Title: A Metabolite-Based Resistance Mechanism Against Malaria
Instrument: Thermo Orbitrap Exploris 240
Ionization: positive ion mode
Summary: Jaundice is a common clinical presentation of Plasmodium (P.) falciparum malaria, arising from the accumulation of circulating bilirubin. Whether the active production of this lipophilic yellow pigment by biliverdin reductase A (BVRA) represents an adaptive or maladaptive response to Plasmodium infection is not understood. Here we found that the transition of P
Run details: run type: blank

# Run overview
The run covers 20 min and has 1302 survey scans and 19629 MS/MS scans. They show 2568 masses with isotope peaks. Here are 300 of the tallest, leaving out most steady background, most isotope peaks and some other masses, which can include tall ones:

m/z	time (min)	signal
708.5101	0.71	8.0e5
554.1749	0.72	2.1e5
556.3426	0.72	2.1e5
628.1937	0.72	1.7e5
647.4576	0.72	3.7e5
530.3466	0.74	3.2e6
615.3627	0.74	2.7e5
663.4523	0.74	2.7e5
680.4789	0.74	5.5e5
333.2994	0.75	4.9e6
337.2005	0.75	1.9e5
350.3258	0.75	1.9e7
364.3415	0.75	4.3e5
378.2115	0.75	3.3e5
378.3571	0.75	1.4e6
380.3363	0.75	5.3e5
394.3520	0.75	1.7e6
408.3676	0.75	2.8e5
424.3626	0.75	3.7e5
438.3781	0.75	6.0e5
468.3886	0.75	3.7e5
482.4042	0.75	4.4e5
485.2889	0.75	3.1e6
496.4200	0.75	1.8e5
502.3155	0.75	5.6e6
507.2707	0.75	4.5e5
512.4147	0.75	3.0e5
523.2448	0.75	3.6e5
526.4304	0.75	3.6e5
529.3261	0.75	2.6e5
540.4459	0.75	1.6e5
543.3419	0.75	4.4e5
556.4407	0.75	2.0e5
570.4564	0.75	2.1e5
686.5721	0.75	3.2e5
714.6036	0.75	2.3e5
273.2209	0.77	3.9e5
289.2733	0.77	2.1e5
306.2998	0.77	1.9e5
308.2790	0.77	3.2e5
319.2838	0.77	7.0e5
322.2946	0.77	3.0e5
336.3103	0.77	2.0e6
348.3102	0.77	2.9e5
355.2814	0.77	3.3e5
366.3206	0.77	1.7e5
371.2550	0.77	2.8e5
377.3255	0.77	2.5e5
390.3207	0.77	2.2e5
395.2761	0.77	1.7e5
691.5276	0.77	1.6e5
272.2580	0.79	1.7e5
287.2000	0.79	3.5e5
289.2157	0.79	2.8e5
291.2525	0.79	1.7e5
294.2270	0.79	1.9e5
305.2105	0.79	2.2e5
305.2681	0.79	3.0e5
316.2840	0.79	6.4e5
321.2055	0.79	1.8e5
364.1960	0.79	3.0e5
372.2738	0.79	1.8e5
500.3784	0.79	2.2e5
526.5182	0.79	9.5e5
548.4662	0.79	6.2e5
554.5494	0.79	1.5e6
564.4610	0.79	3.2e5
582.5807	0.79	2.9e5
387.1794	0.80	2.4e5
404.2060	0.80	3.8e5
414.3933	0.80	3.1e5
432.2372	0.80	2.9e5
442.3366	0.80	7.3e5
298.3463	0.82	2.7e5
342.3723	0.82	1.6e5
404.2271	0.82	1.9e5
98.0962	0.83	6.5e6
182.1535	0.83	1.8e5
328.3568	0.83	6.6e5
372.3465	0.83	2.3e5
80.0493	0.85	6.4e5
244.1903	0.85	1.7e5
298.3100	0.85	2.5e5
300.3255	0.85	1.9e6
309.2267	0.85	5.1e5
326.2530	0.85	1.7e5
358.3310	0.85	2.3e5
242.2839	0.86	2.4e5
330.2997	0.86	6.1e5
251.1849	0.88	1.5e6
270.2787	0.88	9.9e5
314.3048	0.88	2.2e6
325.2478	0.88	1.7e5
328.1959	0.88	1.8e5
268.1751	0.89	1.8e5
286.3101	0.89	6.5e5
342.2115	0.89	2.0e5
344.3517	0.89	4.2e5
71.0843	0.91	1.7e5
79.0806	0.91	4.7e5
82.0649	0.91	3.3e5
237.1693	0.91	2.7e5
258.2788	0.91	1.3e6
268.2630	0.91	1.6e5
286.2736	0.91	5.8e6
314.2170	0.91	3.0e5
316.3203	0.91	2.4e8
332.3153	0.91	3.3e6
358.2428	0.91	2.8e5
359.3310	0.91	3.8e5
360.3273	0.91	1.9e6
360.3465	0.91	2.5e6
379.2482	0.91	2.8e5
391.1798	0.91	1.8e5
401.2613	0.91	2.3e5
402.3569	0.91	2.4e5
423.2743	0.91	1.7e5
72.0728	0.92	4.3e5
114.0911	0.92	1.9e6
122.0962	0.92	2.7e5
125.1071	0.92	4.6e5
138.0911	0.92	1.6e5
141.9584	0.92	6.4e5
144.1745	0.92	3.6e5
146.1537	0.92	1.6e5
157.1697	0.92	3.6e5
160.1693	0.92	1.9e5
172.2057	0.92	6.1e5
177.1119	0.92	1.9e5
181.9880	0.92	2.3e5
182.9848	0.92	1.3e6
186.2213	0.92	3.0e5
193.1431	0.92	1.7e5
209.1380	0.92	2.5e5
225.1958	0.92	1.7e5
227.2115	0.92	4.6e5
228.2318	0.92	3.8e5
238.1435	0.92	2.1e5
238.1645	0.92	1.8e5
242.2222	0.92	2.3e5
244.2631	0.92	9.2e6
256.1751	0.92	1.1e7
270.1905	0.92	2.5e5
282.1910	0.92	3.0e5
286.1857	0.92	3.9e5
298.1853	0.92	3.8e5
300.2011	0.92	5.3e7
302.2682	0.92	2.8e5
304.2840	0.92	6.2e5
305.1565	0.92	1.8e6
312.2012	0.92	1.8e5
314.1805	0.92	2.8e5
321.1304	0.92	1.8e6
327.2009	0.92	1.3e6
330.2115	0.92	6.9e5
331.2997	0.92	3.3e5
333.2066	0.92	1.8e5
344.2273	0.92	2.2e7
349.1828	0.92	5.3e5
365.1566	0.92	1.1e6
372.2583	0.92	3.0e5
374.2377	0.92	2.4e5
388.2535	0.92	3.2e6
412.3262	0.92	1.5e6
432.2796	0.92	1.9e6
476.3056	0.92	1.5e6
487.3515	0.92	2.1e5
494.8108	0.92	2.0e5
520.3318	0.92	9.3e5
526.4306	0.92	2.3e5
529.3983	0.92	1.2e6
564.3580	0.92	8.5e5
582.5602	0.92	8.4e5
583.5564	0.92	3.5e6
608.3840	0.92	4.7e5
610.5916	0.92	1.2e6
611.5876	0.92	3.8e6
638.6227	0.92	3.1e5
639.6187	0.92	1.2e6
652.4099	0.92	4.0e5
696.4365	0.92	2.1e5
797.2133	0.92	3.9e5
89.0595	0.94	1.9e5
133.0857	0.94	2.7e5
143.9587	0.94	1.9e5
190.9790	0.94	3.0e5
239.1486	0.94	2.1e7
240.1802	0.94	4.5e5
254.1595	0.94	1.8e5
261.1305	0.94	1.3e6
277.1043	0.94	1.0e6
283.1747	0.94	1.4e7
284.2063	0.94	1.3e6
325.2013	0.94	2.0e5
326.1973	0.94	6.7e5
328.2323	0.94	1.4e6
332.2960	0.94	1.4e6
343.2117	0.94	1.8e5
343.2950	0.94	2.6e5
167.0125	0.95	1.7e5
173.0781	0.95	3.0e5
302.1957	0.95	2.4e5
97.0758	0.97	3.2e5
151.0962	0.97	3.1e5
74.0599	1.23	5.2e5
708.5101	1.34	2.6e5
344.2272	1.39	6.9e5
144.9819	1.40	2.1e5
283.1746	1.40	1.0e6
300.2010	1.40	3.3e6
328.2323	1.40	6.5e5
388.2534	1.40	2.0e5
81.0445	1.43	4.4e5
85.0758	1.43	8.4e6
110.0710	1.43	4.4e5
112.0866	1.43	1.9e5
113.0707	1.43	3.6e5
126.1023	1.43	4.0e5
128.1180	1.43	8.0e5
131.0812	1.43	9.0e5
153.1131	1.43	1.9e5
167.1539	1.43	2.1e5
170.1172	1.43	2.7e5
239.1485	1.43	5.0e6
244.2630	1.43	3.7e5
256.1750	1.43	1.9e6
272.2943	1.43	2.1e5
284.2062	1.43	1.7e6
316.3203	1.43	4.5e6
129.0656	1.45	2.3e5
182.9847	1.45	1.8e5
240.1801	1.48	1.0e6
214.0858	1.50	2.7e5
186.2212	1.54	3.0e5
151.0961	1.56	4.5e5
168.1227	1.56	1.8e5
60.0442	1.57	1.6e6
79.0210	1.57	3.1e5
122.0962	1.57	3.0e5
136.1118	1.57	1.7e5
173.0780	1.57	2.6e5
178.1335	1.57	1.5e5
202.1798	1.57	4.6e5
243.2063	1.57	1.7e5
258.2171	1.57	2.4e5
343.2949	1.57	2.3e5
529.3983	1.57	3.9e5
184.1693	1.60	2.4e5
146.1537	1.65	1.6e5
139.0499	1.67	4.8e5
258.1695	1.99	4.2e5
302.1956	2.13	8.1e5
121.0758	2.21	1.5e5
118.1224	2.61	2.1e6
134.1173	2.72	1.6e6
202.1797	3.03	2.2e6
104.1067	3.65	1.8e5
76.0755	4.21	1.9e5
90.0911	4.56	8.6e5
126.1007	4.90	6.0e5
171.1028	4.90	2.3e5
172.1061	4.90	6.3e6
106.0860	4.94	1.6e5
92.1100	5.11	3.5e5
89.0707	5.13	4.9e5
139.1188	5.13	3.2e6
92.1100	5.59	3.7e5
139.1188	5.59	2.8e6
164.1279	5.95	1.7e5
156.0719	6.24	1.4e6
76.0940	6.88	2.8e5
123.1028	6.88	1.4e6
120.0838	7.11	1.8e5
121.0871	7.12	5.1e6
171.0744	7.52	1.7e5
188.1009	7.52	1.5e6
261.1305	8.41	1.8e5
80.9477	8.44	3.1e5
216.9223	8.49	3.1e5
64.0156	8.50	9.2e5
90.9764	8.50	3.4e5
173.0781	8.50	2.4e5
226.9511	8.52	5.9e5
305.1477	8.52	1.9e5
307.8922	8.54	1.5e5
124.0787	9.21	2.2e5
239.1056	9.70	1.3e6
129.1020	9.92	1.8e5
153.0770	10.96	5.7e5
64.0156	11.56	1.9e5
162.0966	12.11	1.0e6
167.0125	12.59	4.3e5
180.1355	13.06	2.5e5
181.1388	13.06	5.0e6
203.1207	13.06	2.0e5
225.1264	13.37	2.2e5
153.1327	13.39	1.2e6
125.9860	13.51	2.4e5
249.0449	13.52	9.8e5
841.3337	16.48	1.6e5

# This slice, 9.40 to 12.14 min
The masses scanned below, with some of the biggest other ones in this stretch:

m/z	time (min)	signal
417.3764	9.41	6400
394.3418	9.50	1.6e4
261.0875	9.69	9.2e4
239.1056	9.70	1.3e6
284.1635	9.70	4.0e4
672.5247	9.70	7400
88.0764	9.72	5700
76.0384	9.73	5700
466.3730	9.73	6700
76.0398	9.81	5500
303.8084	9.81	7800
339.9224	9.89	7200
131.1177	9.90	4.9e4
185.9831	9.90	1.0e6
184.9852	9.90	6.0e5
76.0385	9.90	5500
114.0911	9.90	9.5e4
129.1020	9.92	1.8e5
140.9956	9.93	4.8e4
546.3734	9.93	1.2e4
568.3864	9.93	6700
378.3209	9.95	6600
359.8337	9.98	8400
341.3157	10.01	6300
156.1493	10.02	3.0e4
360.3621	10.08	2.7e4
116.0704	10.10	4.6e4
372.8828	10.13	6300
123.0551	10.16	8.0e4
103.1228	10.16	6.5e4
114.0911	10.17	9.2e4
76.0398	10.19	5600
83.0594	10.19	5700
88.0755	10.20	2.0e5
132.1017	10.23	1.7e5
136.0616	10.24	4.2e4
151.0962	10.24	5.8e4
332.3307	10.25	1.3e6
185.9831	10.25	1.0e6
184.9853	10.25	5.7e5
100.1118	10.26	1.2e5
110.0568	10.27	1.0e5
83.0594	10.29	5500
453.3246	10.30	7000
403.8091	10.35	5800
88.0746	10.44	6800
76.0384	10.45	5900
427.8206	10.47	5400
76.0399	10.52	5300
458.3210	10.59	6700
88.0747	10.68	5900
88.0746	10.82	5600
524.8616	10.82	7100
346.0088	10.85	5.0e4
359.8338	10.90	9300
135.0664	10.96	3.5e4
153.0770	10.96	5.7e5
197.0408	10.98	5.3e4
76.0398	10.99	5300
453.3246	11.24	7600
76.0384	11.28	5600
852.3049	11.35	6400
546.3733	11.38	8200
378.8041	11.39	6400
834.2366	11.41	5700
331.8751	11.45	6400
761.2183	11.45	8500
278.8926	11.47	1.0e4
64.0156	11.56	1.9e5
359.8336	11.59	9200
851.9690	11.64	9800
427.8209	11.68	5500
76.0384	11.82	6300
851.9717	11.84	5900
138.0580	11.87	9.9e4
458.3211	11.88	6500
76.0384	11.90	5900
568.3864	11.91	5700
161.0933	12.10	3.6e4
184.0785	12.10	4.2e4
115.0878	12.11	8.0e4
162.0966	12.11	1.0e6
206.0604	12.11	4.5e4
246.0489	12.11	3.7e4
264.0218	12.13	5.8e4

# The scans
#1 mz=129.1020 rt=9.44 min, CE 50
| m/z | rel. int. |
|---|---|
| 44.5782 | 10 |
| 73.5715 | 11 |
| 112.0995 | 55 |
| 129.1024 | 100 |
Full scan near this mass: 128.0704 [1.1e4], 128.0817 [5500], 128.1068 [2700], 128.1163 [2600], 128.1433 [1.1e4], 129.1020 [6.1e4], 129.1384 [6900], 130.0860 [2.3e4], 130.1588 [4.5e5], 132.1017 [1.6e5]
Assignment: Composition C6H13N2O+; not identified further. A better scan would help confirm this. (p = 0.96).
Candidates for C6H12N2O [M+H]+, with the chance of each: N-(3,4,5,6-tetrahydro-2H-azepin-7-yl)hydroxylamine, ONC1=NCCCCC1 (0.25); other (0.75)

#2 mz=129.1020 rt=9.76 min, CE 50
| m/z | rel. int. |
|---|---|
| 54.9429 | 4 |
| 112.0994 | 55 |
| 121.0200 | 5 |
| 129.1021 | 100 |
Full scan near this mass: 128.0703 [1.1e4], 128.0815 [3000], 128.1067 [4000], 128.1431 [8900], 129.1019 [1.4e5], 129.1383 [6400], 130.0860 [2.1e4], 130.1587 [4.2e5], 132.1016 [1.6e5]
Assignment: Composition C6H13N2O+; not identified further. (p = 0.97)

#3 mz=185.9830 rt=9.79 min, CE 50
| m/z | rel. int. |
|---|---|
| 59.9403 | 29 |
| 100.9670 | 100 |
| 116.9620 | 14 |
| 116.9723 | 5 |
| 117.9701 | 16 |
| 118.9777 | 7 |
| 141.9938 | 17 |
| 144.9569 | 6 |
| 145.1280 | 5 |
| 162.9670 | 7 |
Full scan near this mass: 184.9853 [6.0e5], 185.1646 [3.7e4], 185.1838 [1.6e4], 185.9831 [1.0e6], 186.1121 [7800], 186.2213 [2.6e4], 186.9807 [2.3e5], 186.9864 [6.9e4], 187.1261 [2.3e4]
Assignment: Likely inorganic or metal-containing ion. (p = 0.80)

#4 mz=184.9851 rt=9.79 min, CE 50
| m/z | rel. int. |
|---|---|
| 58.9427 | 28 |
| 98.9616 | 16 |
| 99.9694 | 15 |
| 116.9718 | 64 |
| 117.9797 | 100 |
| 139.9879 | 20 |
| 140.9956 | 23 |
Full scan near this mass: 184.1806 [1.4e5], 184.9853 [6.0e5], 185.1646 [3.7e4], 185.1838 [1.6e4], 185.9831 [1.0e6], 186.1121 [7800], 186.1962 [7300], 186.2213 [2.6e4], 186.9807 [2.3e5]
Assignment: Likely inorganic or metal-containing ion. (p = 0.80)

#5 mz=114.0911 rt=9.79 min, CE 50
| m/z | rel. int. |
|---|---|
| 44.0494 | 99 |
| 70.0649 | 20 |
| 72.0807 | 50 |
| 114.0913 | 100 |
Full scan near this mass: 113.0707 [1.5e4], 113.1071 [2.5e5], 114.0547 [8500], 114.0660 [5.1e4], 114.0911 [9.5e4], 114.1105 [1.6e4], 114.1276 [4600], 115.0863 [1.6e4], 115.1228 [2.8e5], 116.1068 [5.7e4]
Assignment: Best ion formula, uncertain: C6H12NO+. (p = 0.69).
Assigned peaks: 114.0913: C6H12NO+ (precursor); 72.0807: C4H10N+; 70.0649: C4H8N+; 44.0494: C2H6N+

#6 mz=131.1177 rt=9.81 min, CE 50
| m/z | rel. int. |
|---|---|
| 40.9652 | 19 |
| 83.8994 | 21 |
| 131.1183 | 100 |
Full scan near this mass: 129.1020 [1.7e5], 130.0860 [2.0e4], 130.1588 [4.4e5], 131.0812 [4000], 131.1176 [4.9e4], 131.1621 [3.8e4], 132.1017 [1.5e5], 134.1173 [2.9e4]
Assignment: Composition C6H15N2O+; not identified further. A better scan would help confirm this.

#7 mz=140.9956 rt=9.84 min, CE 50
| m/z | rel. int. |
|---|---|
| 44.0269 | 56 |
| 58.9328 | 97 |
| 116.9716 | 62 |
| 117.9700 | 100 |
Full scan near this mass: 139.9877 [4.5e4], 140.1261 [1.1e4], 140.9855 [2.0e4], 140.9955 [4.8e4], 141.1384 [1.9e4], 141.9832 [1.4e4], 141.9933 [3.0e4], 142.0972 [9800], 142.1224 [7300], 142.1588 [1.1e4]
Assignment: Likely inorganic or metal-containing ion. A better scan would help confirm this. (p = 0.78) The spectrum may be mixed.

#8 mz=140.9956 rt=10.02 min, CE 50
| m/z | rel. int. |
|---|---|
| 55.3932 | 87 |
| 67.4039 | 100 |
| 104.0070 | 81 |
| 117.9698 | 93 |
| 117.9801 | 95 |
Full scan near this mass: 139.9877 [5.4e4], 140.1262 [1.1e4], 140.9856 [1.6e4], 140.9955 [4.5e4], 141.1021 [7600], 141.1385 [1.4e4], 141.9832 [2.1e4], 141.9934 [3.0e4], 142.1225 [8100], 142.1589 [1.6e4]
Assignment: Likely inorganic or metal-containing ion. A better scan would help confirm this. (p = 0.78) The spectrum may be mixed.

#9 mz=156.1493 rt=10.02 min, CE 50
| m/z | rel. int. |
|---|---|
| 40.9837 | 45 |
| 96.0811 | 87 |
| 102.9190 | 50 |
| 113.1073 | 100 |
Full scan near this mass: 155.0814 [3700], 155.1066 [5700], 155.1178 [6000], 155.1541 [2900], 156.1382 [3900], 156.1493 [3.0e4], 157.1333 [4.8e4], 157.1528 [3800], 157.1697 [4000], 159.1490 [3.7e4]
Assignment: Composition C8H18N3+; not identified further. (p = 0.96).
Assigned peaks: 113.1073: C6H13N2+; 96.0811: C6H10N+
Candidates for C8H17N3 [M+H]+, with the chance of each: 1,4,8-triazaspiro[5.5]undecane, C1CNCC2(C1)CNCCN2 (0.07); [4-(aziridin-1-yl)-4-methylpentan-2-ylidene]hydrazine, CC(CC(C)(C)N1CC1)=NN (0.03); other (0.90)

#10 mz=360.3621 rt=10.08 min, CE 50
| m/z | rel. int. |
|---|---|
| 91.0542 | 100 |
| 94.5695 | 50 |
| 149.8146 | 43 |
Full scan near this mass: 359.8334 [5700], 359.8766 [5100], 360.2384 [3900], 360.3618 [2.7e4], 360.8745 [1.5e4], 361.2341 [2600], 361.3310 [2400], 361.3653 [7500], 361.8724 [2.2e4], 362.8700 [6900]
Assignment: Best ion formula, uncertain: C25H46N+. A better scan would help confirm this. (p = 0.88).
Assigned peaks: 91.0542: C7H7+

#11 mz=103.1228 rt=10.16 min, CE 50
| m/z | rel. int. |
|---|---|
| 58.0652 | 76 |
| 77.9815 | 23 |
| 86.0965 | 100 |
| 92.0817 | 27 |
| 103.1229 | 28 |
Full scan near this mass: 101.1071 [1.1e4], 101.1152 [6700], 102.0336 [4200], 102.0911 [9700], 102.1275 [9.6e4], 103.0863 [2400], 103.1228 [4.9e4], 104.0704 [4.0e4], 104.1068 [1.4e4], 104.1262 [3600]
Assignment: Likely formula C5H14N2 ([M+H]+, ion C5H15N2+). (p = 0.96).
Assigned peaks: 103.1229: C5H15N2+ (precursor); 86.0965: C5H12N+; 58.0652: C3H8N+
Candidates for C5H14N2 [M+H]+, with the chance of each: Dimethylaminopropylamine, CN(C)CCCN (0.25); Cadaverine, NCCCCCN (0.04); other (0.71)

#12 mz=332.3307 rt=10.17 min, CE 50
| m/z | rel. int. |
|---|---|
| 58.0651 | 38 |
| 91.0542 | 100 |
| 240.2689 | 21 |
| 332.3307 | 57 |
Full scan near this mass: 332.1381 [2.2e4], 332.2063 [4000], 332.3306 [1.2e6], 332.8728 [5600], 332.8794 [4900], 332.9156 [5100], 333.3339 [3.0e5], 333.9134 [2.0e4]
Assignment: Composition C23H42N+; not identified further. (p = 1.00). Class: Benzene and substituted derivatives.
Assigned peaks: 332.3307: C23H42N+ (precursor); 240.2689: C16H34N+; 91.0542: C7H7+; 58.0651: C3H8N+

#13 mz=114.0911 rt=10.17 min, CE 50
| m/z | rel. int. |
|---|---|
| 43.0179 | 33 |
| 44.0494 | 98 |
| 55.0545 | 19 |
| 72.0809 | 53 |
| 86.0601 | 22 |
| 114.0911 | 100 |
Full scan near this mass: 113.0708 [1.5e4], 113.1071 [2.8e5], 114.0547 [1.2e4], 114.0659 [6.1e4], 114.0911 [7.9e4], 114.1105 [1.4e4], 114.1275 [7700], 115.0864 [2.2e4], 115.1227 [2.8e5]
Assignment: Composition C6H12NO+; not identified further. (p = 0.97).
Assigned peaks: 114.0911: C6H12NO+ (precursor); 86.0601: C4H8NO+; 72.0809: C4H10N+; 55.0545: C4H7+; 44.0494: C2H6N+; 43.0179: C2H3O+

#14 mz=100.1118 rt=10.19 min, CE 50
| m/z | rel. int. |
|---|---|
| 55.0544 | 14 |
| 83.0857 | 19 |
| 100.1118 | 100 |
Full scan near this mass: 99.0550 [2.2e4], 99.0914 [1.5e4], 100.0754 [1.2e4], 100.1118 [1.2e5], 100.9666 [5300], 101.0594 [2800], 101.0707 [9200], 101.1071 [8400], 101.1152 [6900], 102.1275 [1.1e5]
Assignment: Composition C6H14N+; not identified further. (p = 1.00).
Assigned peaks: 100.1118: C6H14N+ (precursor); 83.0857: C6H11+; 55.0544: C4H7+

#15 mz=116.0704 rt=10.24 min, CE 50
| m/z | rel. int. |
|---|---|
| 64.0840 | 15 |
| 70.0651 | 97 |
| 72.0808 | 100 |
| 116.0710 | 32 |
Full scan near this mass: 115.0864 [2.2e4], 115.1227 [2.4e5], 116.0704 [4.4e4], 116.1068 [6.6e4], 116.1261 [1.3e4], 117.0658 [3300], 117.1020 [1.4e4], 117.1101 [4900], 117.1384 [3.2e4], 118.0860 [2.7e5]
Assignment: Composition C5H10NO2+; not identified further. (p = 0.99).
Assigned peaks: 116.0710: C5H10NO2+ (precursor); 72.0808: C4H10N+; 70.0651: C4H8N+
Candidates for C5H9NO2 [M+H]+, with the chance of each: 3-amino-4,4-dimethyloxetan-2-one, CC1(C)OC(=O)C1N (0.08); Proline, O=C(O)C1CCCN1 (0.04); other (0.88)

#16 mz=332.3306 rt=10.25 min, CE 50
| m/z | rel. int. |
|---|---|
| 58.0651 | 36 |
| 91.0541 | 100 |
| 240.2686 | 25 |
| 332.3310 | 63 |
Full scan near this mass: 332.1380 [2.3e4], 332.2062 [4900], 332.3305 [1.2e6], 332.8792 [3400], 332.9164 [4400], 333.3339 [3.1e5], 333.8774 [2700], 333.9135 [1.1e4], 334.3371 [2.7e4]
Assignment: Benzyl-dimethyl-tetradecylammonium, CCCCCCCCCCCCCC[N+](C)(C)Cc1ccccc1 or a close isomer (C23H42N, [M]+). (p = 0.97).
Assigned peaks: 332.3310: C23H42N+ (precursor); 240.2686: C16H34N+; 91.0541: C7H7+; 58.0651: C3H8N+

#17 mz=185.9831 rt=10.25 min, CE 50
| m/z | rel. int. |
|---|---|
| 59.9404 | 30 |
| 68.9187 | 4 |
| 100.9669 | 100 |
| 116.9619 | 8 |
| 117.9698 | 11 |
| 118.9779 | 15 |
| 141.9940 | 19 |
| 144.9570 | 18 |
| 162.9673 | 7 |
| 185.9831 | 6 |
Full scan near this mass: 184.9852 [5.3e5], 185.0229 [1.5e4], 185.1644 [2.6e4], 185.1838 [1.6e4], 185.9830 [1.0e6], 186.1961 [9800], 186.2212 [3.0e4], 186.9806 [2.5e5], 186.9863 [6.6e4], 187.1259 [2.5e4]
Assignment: Likely inorganic or metal-containing ion. (p = 0.80)

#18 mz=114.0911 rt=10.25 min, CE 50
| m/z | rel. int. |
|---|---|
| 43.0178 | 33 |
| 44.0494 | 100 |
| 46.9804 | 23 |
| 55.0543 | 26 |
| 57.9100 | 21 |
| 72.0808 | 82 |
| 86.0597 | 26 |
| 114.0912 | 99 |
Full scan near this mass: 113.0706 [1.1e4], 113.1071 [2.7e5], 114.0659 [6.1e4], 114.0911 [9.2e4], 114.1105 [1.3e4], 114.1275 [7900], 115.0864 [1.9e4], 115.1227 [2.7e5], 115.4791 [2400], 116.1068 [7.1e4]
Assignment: Best ion formula, uncertain: C6H12NO+. (p = 0.69).
Assigned peaks: 114.0912: C6H12NO+ (precursor); 86.0597: C4H8NO+; 72.0808: C4H10N+; 55.0543: C4H7+; 44.0494: C2H6N+; 43.0178: C2H3O+

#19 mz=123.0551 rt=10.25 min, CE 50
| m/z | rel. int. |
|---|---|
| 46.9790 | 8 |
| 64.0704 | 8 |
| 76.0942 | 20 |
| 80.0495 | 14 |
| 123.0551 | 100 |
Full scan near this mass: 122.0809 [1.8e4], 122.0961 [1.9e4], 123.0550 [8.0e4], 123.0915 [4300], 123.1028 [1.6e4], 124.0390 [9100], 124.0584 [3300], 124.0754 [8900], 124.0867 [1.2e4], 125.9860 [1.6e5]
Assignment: Composition C6H7N2O+; not identified further. A better scan would help confirm this.

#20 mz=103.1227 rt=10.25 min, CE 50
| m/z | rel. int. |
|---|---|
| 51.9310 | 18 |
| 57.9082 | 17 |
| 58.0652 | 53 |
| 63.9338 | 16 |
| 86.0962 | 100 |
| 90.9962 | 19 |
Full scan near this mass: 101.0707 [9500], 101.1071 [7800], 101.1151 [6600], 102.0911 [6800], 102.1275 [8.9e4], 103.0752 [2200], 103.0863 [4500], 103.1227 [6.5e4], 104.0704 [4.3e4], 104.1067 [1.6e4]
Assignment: Likely formula C5H14N2 ([M+H]+, ion C5H15N2+). (p = 0.99).
Assigned peaks: 86.0962: C5H12N+; 58.0652: C3H8N+
Candidates for C5H14N2 [M+H]+, with the chance of each: Dimethylaminopropylamine, CN(C)CCCN (0.27); Cadaverine, NCCCCCN (0.05); other (0.68)

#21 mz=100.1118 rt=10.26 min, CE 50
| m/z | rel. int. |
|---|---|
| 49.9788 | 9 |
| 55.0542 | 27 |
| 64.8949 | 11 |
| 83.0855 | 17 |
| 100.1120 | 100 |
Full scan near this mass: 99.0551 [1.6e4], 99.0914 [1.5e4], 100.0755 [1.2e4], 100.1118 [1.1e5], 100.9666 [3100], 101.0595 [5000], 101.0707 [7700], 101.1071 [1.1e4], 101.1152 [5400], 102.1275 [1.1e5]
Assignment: Composition C6H14N+; not identified further. (p = 1.00).
Assigned peaks: 100.1120: C6H14N+ (precursor); 83.0855: C6H11+; 55.0542: C4H7+

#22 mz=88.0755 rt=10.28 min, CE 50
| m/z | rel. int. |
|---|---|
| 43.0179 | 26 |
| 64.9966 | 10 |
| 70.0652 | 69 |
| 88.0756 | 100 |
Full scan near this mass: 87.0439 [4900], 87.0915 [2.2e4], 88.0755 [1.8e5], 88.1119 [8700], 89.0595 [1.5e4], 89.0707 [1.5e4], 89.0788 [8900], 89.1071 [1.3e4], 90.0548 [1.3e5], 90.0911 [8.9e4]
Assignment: Likely formula C4H9NO ([M+H]+, ion C4H10NO+). (p = 0.74).
Assigned peaks: 88.0756: C4H10NO+ (precursor); 70.0652: C4H8N+; 43.0179: C2H3O+
Candidates for C4H9NO [M+H]+, with the chance of each: 2-(1-Aziridinyl)ethanol, OCCN1CC1 (0.24); other (0.76)

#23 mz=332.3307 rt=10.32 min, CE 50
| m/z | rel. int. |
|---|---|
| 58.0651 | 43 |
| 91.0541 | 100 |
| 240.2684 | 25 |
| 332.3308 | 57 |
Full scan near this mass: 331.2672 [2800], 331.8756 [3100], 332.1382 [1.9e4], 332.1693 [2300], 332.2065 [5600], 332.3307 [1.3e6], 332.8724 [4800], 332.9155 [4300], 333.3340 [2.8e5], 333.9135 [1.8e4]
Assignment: Composition C23H42N+; not identified further. (p = 1.00).
Assigned peaks: 332.3308: C23H42N+ (precursor); 240.2684: C16H34N+; 91.0541: C7H7+; 58.0651: C3H8N+

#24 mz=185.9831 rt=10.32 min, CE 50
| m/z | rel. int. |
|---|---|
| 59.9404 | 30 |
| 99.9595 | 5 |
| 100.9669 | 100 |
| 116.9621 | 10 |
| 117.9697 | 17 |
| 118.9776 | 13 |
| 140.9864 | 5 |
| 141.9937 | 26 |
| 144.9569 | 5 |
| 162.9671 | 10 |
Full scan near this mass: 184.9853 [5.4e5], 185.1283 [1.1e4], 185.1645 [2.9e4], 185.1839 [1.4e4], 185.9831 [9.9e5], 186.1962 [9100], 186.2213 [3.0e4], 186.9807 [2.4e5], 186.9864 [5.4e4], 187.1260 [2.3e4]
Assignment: Likely inorganic or metal-containing ion. (p = 0.80)

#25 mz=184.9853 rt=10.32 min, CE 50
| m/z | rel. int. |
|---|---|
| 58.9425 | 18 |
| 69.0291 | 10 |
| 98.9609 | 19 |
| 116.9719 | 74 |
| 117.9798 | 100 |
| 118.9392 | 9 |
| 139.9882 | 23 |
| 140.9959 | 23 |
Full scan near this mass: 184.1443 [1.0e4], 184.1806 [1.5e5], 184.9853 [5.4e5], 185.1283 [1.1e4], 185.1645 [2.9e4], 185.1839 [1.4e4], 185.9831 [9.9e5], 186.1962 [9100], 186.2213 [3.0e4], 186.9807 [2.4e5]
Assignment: Likely inorganic or metal-containing ion. (p = 0.80)

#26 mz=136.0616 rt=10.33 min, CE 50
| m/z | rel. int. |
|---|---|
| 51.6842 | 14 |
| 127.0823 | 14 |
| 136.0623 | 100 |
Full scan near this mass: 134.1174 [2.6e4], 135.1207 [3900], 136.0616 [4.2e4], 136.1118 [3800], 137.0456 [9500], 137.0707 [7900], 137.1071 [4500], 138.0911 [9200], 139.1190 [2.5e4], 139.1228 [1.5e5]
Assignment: Composition C5H6N5+; not identified further. A better scan would help confirm this.

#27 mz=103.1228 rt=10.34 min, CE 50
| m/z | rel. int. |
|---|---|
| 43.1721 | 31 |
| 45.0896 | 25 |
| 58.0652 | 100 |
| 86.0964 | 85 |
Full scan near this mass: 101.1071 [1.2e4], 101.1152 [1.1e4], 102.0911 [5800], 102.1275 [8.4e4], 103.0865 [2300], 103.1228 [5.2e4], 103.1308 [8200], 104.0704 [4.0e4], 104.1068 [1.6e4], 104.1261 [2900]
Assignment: Likely formula C5H14N2 ([M+H]+, ion C5H15N2+). (p = 0.99). Class: Organonitrogen compounds.
Assigned peaks: 86.0964: C5H12N+; 58.0652: C3H8N+
Candidates for C5H14N2 [M+H]+, with the chance of each: Dimethylaminopropylamine, CN(C)CCCN (0.43); N'-ethylpropane-1,3-diamine, CCNCCCN (0.05); other (0.52)

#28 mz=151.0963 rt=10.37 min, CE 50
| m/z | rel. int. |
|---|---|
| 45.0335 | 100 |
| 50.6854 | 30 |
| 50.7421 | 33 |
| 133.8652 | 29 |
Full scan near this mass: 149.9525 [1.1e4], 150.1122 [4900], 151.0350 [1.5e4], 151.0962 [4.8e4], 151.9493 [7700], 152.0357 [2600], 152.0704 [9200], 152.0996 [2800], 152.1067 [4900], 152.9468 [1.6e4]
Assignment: Composition C6H15O4+; not identified further. (p = 0.99).
Assigned peaks: 45.0335: C2H5O+
Candidates for C6H14O4 [M+H]+, with the chance of each: Triethylene glycol, OCCOCCOCCO (0.06); 2,4-dimethoxybutane-1,3-diol, COCC(O)C(CO)OC (0.04); other (0.90)

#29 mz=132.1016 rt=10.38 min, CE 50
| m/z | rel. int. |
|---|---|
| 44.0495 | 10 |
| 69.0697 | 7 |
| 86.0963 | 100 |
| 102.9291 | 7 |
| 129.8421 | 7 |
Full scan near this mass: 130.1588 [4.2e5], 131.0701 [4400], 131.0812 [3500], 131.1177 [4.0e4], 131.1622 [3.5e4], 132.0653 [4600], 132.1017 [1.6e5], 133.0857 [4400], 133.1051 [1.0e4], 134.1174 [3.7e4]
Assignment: Likely formula C6H13NO2 ([M+H]+, ion C6H14NO2+). (p = 0.74).
Assigned peaks: 86.0963: C5H12N+; 69.0697: C5H9+; 44.0495: C2H6N+
Candidates for C6H13NO2 [M+H]+, with the chance of each: Leucine, CC(C)CC(N)C(=O)O (0.26); other (0.74)

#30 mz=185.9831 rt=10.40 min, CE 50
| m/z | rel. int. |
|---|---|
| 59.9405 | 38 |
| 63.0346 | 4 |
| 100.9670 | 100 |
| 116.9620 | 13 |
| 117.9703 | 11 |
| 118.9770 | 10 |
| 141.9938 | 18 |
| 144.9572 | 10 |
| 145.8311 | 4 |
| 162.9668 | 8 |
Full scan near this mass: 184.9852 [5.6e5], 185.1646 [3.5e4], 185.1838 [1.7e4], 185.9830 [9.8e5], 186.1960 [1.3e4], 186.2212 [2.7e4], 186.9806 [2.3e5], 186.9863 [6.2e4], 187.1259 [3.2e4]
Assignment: Likely inorganic or metal-containing ion. (p = 0.80)

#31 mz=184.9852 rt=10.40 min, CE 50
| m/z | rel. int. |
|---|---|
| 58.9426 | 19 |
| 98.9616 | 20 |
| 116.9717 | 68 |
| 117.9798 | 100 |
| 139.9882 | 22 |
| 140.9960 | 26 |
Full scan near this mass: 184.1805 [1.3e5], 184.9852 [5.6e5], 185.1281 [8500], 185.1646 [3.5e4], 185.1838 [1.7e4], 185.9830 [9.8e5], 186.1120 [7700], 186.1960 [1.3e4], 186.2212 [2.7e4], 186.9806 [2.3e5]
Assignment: Likely inorganic or metal-containing ion. (p = 0.80)

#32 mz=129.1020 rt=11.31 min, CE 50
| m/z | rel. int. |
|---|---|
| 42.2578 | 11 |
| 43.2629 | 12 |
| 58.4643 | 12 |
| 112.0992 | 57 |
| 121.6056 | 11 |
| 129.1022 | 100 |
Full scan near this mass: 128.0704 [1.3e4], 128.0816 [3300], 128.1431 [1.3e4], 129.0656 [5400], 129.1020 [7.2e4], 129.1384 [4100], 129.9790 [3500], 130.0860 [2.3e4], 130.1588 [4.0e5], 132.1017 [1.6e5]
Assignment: Composition C6H13N2O+; not identified further. A better scan would help confirm this. (p = 0.97).
Candidates for C6H12N2O [M+H]+, with the chance of each: 1-oxido-4-aza-1-azoniabicyclo[2.2.2]octane, [O-][N+]12CCN(CC1)CC2 (0.22); CC1=[N+]([O-])CCCN1C (in silico) (0.04); other (0.74)

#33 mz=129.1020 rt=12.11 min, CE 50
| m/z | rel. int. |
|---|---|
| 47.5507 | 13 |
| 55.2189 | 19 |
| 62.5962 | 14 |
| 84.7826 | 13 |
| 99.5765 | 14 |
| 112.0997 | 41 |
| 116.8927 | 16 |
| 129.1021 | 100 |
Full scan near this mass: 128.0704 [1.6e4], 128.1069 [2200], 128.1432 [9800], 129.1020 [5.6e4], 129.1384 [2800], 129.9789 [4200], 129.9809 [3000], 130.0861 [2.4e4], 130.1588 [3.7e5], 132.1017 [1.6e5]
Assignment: Composition C6H13N2O+; not identified further. A better scan would help confirm this.

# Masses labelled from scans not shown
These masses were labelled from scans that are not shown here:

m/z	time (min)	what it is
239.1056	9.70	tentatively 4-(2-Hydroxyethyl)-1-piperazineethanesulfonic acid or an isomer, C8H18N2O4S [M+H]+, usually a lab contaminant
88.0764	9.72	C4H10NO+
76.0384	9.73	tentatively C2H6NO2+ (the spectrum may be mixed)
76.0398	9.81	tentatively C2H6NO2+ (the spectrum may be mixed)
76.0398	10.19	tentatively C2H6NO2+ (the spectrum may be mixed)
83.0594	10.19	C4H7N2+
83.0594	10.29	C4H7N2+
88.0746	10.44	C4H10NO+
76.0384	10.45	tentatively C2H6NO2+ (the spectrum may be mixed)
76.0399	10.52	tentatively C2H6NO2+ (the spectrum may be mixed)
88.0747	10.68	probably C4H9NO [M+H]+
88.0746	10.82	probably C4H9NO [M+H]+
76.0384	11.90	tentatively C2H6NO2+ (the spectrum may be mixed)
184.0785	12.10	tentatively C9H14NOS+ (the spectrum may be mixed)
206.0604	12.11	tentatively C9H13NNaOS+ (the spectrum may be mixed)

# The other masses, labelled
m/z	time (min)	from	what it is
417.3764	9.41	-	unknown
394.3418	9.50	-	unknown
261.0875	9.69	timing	probably [M+Na]+ of the molecule that gives 239.1056 (C8H18N2O4S), usually a lab contaminant
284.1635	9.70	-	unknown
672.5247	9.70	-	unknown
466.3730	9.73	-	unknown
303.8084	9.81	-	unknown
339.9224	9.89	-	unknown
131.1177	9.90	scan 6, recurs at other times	probably C6H15N2O+ (perhaps background, or a peak's tail)
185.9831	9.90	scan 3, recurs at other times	probably an inorganic or metal-containing ion (perhaps background, or a peak's tail)
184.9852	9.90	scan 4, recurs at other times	probably an inorganic or metal-containing ion (perhaps background, or a peak's tail)
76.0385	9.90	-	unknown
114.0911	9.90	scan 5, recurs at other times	tentatively C6H12NO+ (perhaps background, or a peak's tail)
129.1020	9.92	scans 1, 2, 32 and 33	probably C6H13N2O+
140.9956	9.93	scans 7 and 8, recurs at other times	probably an inorganic or metal-containing ion (perhaps background, or a peak's tail)
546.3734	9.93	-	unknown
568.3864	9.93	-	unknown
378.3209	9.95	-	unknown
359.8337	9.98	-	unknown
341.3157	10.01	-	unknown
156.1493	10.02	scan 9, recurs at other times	C8H18N3+ (perhaps background, or a peak's tail)
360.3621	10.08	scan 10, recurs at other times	tentatively C25H46N+ (perhaps background, or a peak's tail)
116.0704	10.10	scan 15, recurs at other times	C5H10NO2+ (perhaps background, or a peak's tail)
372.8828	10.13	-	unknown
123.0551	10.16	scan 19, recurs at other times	probably C6H7N2O+ (perhaps background, or a peak's tail)
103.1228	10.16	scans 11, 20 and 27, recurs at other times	probably C5H14N2 [M+H]+ (perhaps background, or a peak's tail)
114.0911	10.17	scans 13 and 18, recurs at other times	C6H12NO+ (perhaps background, or a peak's tail)
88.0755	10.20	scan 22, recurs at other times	probably C4H9NO [M+H]+ (perhaps background, or a peak's tail)
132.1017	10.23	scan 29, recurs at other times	probably C6H13NO2 [M+H]+ (perhaps background, or a peak's tail)
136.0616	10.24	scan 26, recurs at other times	probably C5H6N5+ (perhaps background, or a peak's tail)
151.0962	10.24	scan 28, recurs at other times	C6H15O4+ (perhaps background, or a peak's tail)
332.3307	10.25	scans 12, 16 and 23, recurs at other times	Benzyl-dimethyl-tetradecylammonium or an isomer, C23H42N [M]+, usually a lab contaminant (perhaps background, or a peak's tail)
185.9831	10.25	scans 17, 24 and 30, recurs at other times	probably an inorganic or metal-containing ion (perhaps background, or a peak's tail)
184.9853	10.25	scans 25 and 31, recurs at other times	probably an inorganic or metal-containing ion (perhaps background, or a peak's tail)
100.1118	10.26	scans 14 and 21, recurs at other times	C6H14N+ (perhaps background, or a peak's tail)
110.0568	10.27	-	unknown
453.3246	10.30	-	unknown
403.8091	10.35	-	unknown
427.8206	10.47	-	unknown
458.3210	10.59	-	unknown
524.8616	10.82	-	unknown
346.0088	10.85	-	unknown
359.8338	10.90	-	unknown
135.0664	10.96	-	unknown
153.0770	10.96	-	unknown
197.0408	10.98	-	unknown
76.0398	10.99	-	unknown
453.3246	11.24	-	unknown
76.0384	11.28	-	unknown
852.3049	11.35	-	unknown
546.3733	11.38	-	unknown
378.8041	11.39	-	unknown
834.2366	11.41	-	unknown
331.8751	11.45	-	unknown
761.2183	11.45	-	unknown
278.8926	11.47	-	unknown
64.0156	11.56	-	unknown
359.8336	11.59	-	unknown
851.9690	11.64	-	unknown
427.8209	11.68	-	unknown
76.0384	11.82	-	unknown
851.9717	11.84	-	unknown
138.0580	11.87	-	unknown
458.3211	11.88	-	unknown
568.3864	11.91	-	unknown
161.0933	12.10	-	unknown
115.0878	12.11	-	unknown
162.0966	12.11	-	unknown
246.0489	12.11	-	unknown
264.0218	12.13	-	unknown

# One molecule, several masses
- At 9.70 min, 2 masses probably come from one molecule, tentatively 4-(2-Hydroxyethyl)-1-piperazineethanesulfonic acid or an isomer (C8H18N2O4S), usually a lab contaminant: 239.1056 [M+H]+ and 261.0875 [M+Na]+.